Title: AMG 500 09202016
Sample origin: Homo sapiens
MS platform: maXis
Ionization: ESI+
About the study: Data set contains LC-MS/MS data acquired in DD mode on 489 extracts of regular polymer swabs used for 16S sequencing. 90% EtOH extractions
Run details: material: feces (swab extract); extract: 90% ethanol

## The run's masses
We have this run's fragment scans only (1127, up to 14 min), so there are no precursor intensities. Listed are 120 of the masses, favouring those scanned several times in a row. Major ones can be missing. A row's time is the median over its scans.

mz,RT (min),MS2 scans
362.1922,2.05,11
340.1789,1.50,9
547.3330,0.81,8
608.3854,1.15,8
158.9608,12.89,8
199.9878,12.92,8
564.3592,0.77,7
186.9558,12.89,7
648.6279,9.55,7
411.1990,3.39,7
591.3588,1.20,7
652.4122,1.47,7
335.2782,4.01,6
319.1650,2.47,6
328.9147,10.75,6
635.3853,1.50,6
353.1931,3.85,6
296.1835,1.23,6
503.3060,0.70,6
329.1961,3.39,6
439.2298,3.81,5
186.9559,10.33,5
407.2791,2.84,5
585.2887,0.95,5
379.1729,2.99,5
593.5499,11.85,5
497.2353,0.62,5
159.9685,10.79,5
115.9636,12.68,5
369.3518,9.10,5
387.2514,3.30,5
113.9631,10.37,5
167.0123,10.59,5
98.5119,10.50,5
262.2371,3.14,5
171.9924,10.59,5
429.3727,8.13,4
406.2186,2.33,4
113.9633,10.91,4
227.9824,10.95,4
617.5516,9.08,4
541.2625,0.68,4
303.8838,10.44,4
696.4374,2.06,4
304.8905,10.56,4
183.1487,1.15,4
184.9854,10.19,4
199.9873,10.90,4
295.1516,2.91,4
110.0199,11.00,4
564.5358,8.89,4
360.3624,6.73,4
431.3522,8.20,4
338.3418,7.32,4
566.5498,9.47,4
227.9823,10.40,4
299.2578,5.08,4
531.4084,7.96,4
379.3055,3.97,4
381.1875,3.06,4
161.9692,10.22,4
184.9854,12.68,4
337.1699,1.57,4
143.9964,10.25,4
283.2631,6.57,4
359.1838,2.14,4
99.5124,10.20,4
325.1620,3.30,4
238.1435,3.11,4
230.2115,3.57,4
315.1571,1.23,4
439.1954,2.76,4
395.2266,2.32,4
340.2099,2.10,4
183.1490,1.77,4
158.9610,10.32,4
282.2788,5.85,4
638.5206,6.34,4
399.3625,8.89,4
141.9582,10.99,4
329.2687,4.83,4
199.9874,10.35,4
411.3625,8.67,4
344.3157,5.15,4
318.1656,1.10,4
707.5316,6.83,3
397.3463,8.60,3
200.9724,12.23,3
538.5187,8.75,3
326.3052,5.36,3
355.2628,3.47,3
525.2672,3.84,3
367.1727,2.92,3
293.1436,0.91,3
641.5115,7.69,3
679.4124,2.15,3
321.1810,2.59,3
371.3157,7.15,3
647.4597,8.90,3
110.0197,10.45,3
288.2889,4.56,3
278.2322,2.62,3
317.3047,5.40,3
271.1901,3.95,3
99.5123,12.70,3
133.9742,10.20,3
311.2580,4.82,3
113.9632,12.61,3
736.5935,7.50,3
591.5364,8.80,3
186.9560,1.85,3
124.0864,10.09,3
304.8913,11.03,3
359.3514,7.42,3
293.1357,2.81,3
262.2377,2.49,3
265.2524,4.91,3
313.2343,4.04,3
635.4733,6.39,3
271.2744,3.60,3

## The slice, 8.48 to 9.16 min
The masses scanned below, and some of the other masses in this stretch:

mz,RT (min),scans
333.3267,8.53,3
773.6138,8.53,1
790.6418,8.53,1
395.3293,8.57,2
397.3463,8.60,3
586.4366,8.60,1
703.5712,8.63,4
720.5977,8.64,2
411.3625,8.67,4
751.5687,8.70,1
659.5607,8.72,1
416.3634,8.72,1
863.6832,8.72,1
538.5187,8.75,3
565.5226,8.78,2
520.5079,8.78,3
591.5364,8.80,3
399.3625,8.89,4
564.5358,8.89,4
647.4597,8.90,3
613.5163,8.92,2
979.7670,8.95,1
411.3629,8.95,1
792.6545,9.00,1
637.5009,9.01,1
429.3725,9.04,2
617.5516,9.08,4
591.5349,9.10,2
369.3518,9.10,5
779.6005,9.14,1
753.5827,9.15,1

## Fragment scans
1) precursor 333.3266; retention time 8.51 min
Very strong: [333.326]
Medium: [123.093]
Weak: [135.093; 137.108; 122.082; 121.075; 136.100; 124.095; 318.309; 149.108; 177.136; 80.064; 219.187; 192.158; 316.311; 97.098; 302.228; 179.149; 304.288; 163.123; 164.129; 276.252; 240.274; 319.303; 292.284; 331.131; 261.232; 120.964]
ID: Ion formula C22H41N2+; adduct and structure open.

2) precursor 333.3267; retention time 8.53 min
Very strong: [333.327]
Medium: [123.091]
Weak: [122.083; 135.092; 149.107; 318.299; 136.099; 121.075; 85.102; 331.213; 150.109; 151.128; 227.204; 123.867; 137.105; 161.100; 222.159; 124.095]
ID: Ion formula C22H41N2+; adduct and structure open. Confidence 0.99.
Peak assignments: 333.327 = C22H41N2+ (precursor) | 149.107 = C9H13N2+ | 136.099 = C8H12N2+• | 135.092 = C8H11N2+ | 123.091 = C7H11N2+ | 122.083 = C7H10N2+• | 121.075 = C7H9N2+

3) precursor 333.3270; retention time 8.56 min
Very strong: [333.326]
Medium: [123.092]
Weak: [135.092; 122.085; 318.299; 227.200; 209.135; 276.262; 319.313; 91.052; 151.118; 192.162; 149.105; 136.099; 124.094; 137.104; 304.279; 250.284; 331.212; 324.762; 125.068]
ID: Ion C22H41N2+, likely [M+H]+ of C22H40N2; structure open. This scan alone may not settle the call. Confidence 0.70.
Peak assignments: 333.326 = C22H41N2+ (precursor) | 192.162 = C12H20N2+• | 136.099 = C8H12N2+• | 135.092 = C8H11N2+ | 123.092 = C7H11N2+

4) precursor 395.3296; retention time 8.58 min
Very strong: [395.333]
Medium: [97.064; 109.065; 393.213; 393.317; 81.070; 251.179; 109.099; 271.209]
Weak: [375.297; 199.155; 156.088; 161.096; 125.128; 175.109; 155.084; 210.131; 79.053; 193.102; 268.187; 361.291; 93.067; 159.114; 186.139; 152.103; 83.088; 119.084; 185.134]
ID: By mass alone: 155.084 C12H11+, 109.065 C7H9O+, 81.070 C6H9+, 79.053 C6H7+.

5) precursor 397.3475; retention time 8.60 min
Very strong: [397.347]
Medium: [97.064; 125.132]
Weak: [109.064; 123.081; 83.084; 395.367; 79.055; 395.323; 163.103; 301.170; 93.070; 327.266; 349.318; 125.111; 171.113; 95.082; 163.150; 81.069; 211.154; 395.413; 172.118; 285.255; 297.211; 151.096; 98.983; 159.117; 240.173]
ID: Ion C28H45O+, likely [M+H]+ of C28H44O; structure open. This scan alone may not settle the call. Confidence 0.89.
Peak assignments: 397.347 = C28H45O+ (precursor) | 327.266 = C23H35O+ | 285.255 = C21H33+ | 159.117 = C12H15+ | 125.132 = C9H17+ | 123.081 = C8H11O+ | 109.064 = C7H9O+ | 97.064 = C6H9O+ | 93.070 = C7H9+ | 83.084 = C6H11+ | 81.069 = C6H9+
Possible structures for C28H44O [M+H]+ (probability): CC(C)C(C)C=CC(C)C1CCC2C3CCC4=CC(=O)CCC4(C)C3CCC12C 41% | CCC(C=CCC1CCC2C3CCC4=CC(=O)CCC4(C)C3CCC12C)C(C)C 6% | CC(C)=CCCC(C)(C)C1CCC2C3CCC4=CC(=O)CCC4(C)C3CCC21C 3% | something else 50%

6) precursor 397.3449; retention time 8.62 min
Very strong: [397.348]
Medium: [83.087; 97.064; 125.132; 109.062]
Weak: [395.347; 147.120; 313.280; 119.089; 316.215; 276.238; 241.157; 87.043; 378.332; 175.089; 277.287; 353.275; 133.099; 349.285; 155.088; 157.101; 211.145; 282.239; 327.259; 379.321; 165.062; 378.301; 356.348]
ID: By mass alone: 157.101 C12H13+, 125.132 C9H17+, 87.043 C4H7O2+.

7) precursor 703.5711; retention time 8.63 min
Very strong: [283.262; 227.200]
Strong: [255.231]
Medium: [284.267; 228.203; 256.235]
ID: Likely CCCCCCCCCCCCCCCC(=O)OCCOCCOCCOCCOCCOCCOC(=O)CCCCCCCCCCC or a close isomer (C40H78O9, [M+H]+). Confidence 0.72.
Peak assignments: 283.262 = C18H35O2+ | 255.231 = C16H31O2+ | 227.200 = C14H27O2+

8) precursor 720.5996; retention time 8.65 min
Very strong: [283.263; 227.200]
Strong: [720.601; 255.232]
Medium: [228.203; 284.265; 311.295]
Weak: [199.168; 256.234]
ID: Elutes with scan 7, and the two masses fit one molecule, C40H78O9, as [M+H]+ there and [M+NH4]+ here. [M+NH4]+ of C40H78O9; a weak lead is CCCCCCCCCCCCCCCC(=O)OCCOCCOCCOCCOCCOCCOC(=O)CCCCCCCCCCC or something close to it. Confidence 0.55.
Peak assignments: 720.601 = C40H82NO9+ (precursor) | 311.295 = C20H39O2+ | 283.263 = C18H35O2+ | 255.232 = C16H31O2+ | 227.200 = C14H27O2+ | 199.168 = C12H23O2+

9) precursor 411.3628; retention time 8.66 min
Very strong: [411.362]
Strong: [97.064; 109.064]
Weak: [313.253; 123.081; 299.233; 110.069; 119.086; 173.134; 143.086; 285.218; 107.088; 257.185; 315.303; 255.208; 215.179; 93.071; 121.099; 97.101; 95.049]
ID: Ion formula probably C29H47O+. Confidence 0.55. Likely class: Steroids and steroid derivatives.
Peak assignments: 411.362 = C29H47O+ (precursor) | 315.303 = C23H39+ | 313.253 = C22H33O+ | 255.208 = C19H27+ | 215.179 = C16H23+ | 123.081 = C8H11O+ | 109.064 = C7H9O+ | 97.101 = C7H13+ | 97.064 = C6H9O+ | 95.049 = C6H7O+
Possible structures for C29H46O [M+H]+ (probability): Stigmasta-4,22-dien-3-one, CCC(C=CC(C)C1CCC2C3CCC4=CC(=O)CCC4(C)C3CCC12C)C(C)C 14% | C=C(CCC(C)C1CCC2C3CCC4=CC(=O)CCC4(C)C3CCC12C)C(C)(C)C 5% | CC=C(CCC(C)C1CCC2C3CCC4=CC(=O)CCC4(C)C3CCC12C)C(C)C 4% | CCC(=CCC(C)C)C(C)C1CCC2C3CCC4=CC(=O)CCC4(C)C3CCC12C 4% | C=C(C)C(C)(C)CCC(C)C1CCC2C3CCC4=CC(=O)CCC4(C)C3CCC12C 4% | something else 69%

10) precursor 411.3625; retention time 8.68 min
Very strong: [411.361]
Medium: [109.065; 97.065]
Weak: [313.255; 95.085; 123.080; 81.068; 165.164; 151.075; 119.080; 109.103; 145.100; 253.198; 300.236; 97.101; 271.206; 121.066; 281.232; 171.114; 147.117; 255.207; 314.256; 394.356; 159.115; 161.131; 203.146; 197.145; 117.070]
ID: Ion formula probably C29H47O+. Confidence 0.79. Likely class: Steroids and steroid derivatives.
Peak assignments: 411.361 = C29H47O+ (precursor) | 271.206 = C19H27O+ | 165.164 = C12H21+ | 161.131 = C12H17+ | 159.115 = C12H15+ | 147.117 = C11H15+ | 145.100 = C11H13+ | 123.080 = C8H11O+ | 117.070 = C9H9+ | 109.065 = C7H9O+ | 97.101 = C7H13+ | 97.065 = C6H9O+ | 95.085 = C7H11+
Possible structures for C29H46O [M+H]+ (probability): Stigmasta-4,22-dien-3-one, CCC(C=CC(C)C1CCC2C3CCC4=CC(=O)CCC4(C)C3CCC12C)C(C)C 8% | C=C(CCC(C)C1CCC2C3CCC4=CC(=O)CCC4(C)C3CCC12C)C(C)(C)C 8% | C=C(CCC(C)C1CCC2C3CCC4=CC(=O)CCC4(C)C3CCC12C)C(C)CC 4% | C=C(C)C(C)(C)CCC(C)C1CCC2C3CCC4=CC(=O)CCC4(C)C3CCC12C 4% | something else 76%

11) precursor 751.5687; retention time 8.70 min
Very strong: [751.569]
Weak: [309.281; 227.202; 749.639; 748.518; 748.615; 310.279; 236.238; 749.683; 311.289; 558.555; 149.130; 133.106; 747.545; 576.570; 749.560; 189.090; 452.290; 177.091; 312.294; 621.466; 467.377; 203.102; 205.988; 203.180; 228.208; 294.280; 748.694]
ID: Unknown.

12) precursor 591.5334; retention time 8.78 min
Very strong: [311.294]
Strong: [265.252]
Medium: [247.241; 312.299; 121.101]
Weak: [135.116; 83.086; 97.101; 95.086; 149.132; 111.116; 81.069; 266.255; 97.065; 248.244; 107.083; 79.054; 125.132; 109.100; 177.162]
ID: Ion formula C38H71O4+; adduct and structure open. Confidence 0.94.
Peak assignments: 311.294 = C20H39O2+ | 265.252 = C18H33O+ | 247.241 = C18H31+ | 149.132 = C11H17+ | 135.116 = C10H15+ | 125.132 = C9H17+ | 121.101 = C9H13+ | 111.116 = C8H15+ | 109.100 = C8H13+ | 97.101 = C7H13+ | 97.065 = C6H9O+ | 95.086 = C7H11+ | 83.086 = C6H11+ | 81.069 = C6H9+ | 79.054 = C6H7+

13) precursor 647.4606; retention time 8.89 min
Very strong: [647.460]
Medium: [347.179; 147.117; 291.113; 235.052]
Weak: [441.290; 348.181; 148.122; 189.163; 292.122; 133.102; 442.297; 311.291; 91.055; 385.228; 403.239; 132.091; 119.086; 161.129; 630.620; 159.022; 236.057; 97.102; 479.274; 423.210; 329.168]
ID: Tentatively Irgafos 168, CC(C)(C)c1ccc(OP(Oc2ccc(C(C)(C)C)cc2C(C)(C)C)Oc2ccc(C(C)(C)C)cc2C(C)(C)C)c(C(C)(C)C)c1 (C42H63O3P, [M+H]+). Confidence 0.68.
Peak assignments: 647.460 = C42H64O3P+ (precursor) | 403.239 = C24H36O3P+ | 347.179 = C27H23+ | 291.113 = C16H20O3P+ | 235.052 = C12H12O3P+ | 189.163 = C14H21+ | 147.117 = C11H15+ | 97.102 = C7H13+ | 91.055 = C7H7+
Possible structures for C42H63O3P [M+H]+ (probability): Irgafos 168, CC(C)(C)c1ccc(OP(Oc2ccc(C(C)(C)C)cc2C(C)(C)C)Oc2ccc(C(C)(C)C)cc2C(C)(C)C)c(C(C)(C)C)c1 68% | tris[2-tert-butyl-4-(2-methylpropyl)phenyl] phosphite, CC(C)Cc1ccc(OP(Oc2ccc(CC(C)C)cc2C(C)(C)C)Oc2ccc(CC(C)C)cc2C(C)(C)C)c(C(C)(C)C)c1 3% | something else 29%

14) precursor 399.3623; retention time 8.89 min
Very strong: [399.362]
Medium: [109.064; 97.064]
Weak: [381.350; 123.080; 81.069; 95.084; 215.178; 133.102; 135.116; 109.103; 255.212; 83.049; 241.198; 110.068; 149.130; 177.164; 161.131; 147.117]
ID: Tentatively campest-4-en-3-one, CC(C)C(C)CCC(C)C1CCC2C3CCC4=CC(=O)CCC4(C)C3CCC12C (C28H46O, [M+H]+). Confidence 0.68. Likely class: Steroids and steroid derivatives.
Peak assignments: 399.362 = C28H47O+ (precursor) | 381.350 = C28H45+ | 215.178 = C16H23+ | 177.164 = C13H21+ | 161.131 = C12H17+ | 147.117 = C11H15+ | 135.116 = C10H15+ | 123.080 = C8H11O+ | 109.064 = C7H9O+ | 97.064 = C6H9O+ | 83.049 = C5H7O+ | 81.069 = C6H9+
Possible structures for C28H46O [M+H]+ (probability): campest-4-en-3-one, CC(C)C(C)CCC(C)C1CCC2C3CCC4=CC(=O)CCC4(C)C3CCC12C 68% | CCC(C)CCCC(C)C1CCC2C3CCC4=CC(=O)CCC4(C)C3CCC12C 3% | something else 29%

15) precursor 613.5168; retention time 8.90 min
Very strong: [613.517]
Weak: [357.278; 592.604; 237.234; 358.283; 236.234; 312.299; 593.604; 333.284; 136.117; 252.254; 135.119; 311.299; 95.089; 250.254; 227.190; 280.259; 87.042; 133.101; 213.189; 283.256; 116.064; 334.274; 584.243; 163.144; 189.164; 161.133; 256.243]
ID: Ion formula probably C40H69O4+.

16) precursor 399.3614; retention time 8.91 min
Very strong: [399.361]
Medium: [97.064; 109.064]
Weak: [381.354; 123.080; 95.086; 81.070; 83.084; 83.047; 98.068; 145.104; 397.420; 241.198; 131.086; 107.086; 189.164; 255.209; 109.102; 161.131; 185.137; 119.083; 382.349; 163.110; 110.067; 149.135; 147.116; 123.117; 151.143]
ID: Ion C28H47O+, likely [M+H]+ of C28H46O; structure open. Confidence 0.90. Likely class: Steroids and steroid derivatives.
Peak assignments: 399.361 = C28H47O+ (precursor) | 255.209 = C19H27+ | 189.164 = C14H21+ | 161.131 = C12H17+ | 147.116 = C11H15+ | 131.086 = C10H11+ | 123.117 = C9H15+ | 123.080 = C8H11O+ | 109.064 = C7H9O+ | 107.086 = C8H11+ | 97.064 = C6H9O+ | 95.086 = C7H11+ | 83.084 = C6H11+ | 81.070 = C6H9+

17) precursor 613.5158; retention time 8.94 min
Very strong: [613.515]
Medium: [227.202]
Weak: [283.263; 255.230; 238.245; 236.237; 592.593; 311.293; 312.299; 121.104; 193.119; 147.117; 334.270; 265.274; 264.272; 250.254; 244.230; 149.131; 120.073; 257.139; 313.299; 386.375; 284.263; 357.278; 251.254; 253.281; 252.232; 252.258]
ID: By mass alone: 149.131 C11H17+, 147.117 C11H15+.

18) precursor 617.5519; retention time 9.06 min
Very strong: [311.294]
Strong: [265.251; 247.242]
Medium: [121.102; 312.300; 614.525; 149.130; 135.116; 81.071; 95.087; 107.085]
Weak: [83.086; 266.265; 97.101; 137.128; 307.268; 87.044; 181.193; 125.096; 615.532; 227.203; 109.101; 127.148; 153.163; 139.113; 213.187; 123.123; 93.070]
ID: Ion formula probably C40H73O4+. Confidence 0.53.
Peak assignments: 311.294 = C20H39O2+ | 265.251 = C18H33O+ | 247.242 = C18H31+ | 153.163 = C11H21+ | 135.116 = C10H15+ | 127.148 = C9H19+ | 125.096 = C8H13O+ | 109.101 = C8H13+ | 107.085 = C8H11+ | 97.101 = C7H13+ | 93.070 = C7H9+ | 87.044 = C4H7O2+ | 81.071 = C6H9+

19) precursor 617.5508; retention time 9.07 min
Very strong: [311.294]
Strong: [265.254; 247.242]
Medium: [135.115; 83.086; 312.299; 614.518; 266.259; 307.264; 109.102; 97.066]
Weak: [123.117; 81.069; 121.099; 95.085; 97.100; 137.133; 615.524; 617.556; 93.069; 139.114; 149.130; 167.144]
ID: Ion formula probably C40H73O4+. Confidence 0.53.
Peak assignments: 311.294 = C20H39O2+ | 247.242 = C18H31+ | 135.115 = C10H15+ | 109.102 = C8H13+ | 97.100 = C7H13+ | 95.085 = C7H11+ | 93.069 = C7H9+ | 83.086 = C6H11+ | 81.069 = C6H9+

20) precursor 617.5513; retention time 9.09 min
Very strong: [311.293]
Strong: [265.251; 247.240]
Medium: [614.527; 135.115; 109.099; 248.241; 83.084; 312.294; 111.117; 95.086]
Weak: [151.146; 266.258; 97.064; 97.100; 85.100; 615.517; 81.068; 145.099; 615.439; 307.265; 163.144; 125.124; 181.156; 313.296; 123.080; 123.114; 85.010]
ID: Ion formula probably C40H73O4+. Confidence 0.82.
Peak assignments: 311.293 = C20H39O2+ | 265.251 = C18H33O+ | 123.080 = C8H11O+ | 111.117 = C8H15+ | 97.100 = C7H13+ | 97.064 = C6H9O+ | 95.086 = C7H11+ | 85.100 = C6H13+ | 83.084 = C6H11+

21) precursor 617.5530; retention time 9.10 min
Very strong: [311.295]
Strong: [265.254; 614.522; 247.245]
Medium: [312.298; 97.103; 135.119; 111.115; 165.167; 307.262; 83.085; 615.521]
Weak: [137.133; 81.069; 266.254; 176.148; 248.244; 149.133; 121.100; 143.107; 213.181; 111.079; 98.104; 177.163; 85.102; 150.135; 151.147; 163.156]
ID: Ion formula probably C40H73O4+. This scan alone may not settle the call.

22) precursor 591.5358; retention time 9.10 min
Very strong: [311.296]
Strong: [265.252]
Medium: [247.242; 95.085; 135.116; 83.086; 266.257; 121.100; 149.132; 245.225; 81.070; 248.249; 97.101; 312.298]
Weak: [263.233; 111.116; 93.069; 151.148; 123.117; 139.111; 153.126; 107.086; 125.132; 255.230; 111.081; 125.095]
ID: Ion formula C38H71O4+; adduct and structure open. Confidence 0.94. Likely class: Fatty Acyls.
Peak assignments: 265.252 = C18H33O+ | 255.230 = C16H31O2+ | 247.242 = C18H31+ | 245.225 = C18H29+ | 151.148 = C11H19+ | 149.132 = C11H17+ | 139.111 = C9H15O+ | 135.116 = C10H15+ | 125.132 = C9H17+ | 123.117 = C9H15+ | 121.100 = C9H13+ | 111.116 = C8H15+ | 111.081 = C7H11O+ | 107.086 = C8H11+ | 97.101 = C7H13+ | 95.085 = C7H11+ | 93.069 = C7H9+ | 83.086 = C6H11+ | 81.070 = C6H9+

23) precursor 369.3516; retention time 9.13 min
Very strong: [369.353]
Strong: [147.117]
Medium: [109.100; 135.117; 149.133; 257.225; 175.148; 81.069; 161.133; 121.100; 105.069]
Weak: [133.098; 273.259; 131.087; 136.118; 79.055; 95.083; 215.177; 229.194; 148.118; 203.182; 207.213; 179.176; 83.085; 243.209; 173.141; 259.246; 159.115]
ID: By mass alone: 149.133 C11H17+, 135.117 C10H15+, 121.100 C9H13+, 109.100 C8H13+, 105.069 C8H9+, 83.085 C6H11+, 81.069 C6H9+, 79.055 C6H7+.

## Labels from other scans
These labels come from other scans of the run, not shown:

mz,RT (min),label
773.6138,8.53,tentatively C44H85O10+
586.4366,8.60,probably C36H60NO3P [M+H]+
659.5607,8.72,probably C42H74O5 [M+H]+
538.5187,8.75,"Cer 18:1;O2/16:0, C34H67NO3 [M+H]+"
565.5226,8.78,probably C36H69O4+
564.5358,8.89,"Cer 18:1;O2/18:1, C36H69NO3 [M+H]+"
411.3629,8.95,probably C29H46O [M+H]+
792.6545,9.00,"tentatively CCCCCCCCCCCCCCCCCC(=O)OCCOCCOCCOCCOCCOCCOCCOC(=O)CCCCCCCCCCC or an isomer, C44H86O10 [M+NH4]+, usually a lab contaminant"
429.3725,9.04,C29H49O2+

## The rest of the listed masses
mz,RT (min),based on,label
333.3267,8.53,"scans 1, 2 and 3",probably C22H40N2 [M+H]+
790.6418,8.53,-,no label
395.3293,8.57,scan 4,no label
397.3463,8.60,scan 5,probably C28H44O [M+H]+
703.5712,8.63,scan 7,"likely CCCCCCCCCCCCCCCC(=O)OCCOCCOCCOCCOCCOCCOC(=O)CCCCCCCCCCC or an isomer, C40H78O9 [M+H]+, usually a lab contaminant"
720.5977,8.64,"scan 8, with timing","probably [M+NH4]+ of the molecule that gives 703.5712 (C40H78O9), usually a lab contaminant"
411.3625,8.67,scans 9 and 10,tentatively C29H47O+
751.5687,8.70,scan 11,no label
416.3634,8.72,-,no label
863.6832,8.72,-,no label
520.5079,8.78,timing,probably [M+H-H2O]+ of the molecule that gives 538.5187 (Cer 18:1;O2/16:0)
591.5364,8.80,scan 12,C38H71O4+
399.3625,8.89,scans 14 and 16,"tentatively campest-4-en-3-one, C28H46O [M+H]+"
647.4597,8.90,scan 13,"tentatively Irgafos 168, C42H63O3P [M+H]+, usually a lab contaminant"
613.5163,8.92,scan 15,tentatively C40H69O4+
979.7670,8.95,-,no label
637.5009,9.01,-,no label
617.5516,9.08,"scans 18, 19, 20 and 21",tentatively C40H73O4+
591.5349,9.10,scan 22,C38H71O4+
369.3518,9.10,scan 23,no label
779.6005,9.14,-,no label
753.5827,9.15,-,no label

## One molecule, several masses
- At 8.63 min, 2 masses probably come from one molecule, likely CCCCCCCCCCCCCCCC(=O)OCCOCCOCCOCCOCCOCCOC(=O)CCCCCCCCCCC or an isomer (C40H78O9), usually a lab contaminant: 703.5712 [M+H]+ and 720.5977 [M+NH4]+.
- At 8.75 min, 2 masses probably come from one molecule, Cer 18:1;O2/16:0 (C34H67NO3): 538.5187 [M+H]+ and 520.5079 [M+H-H2O]+.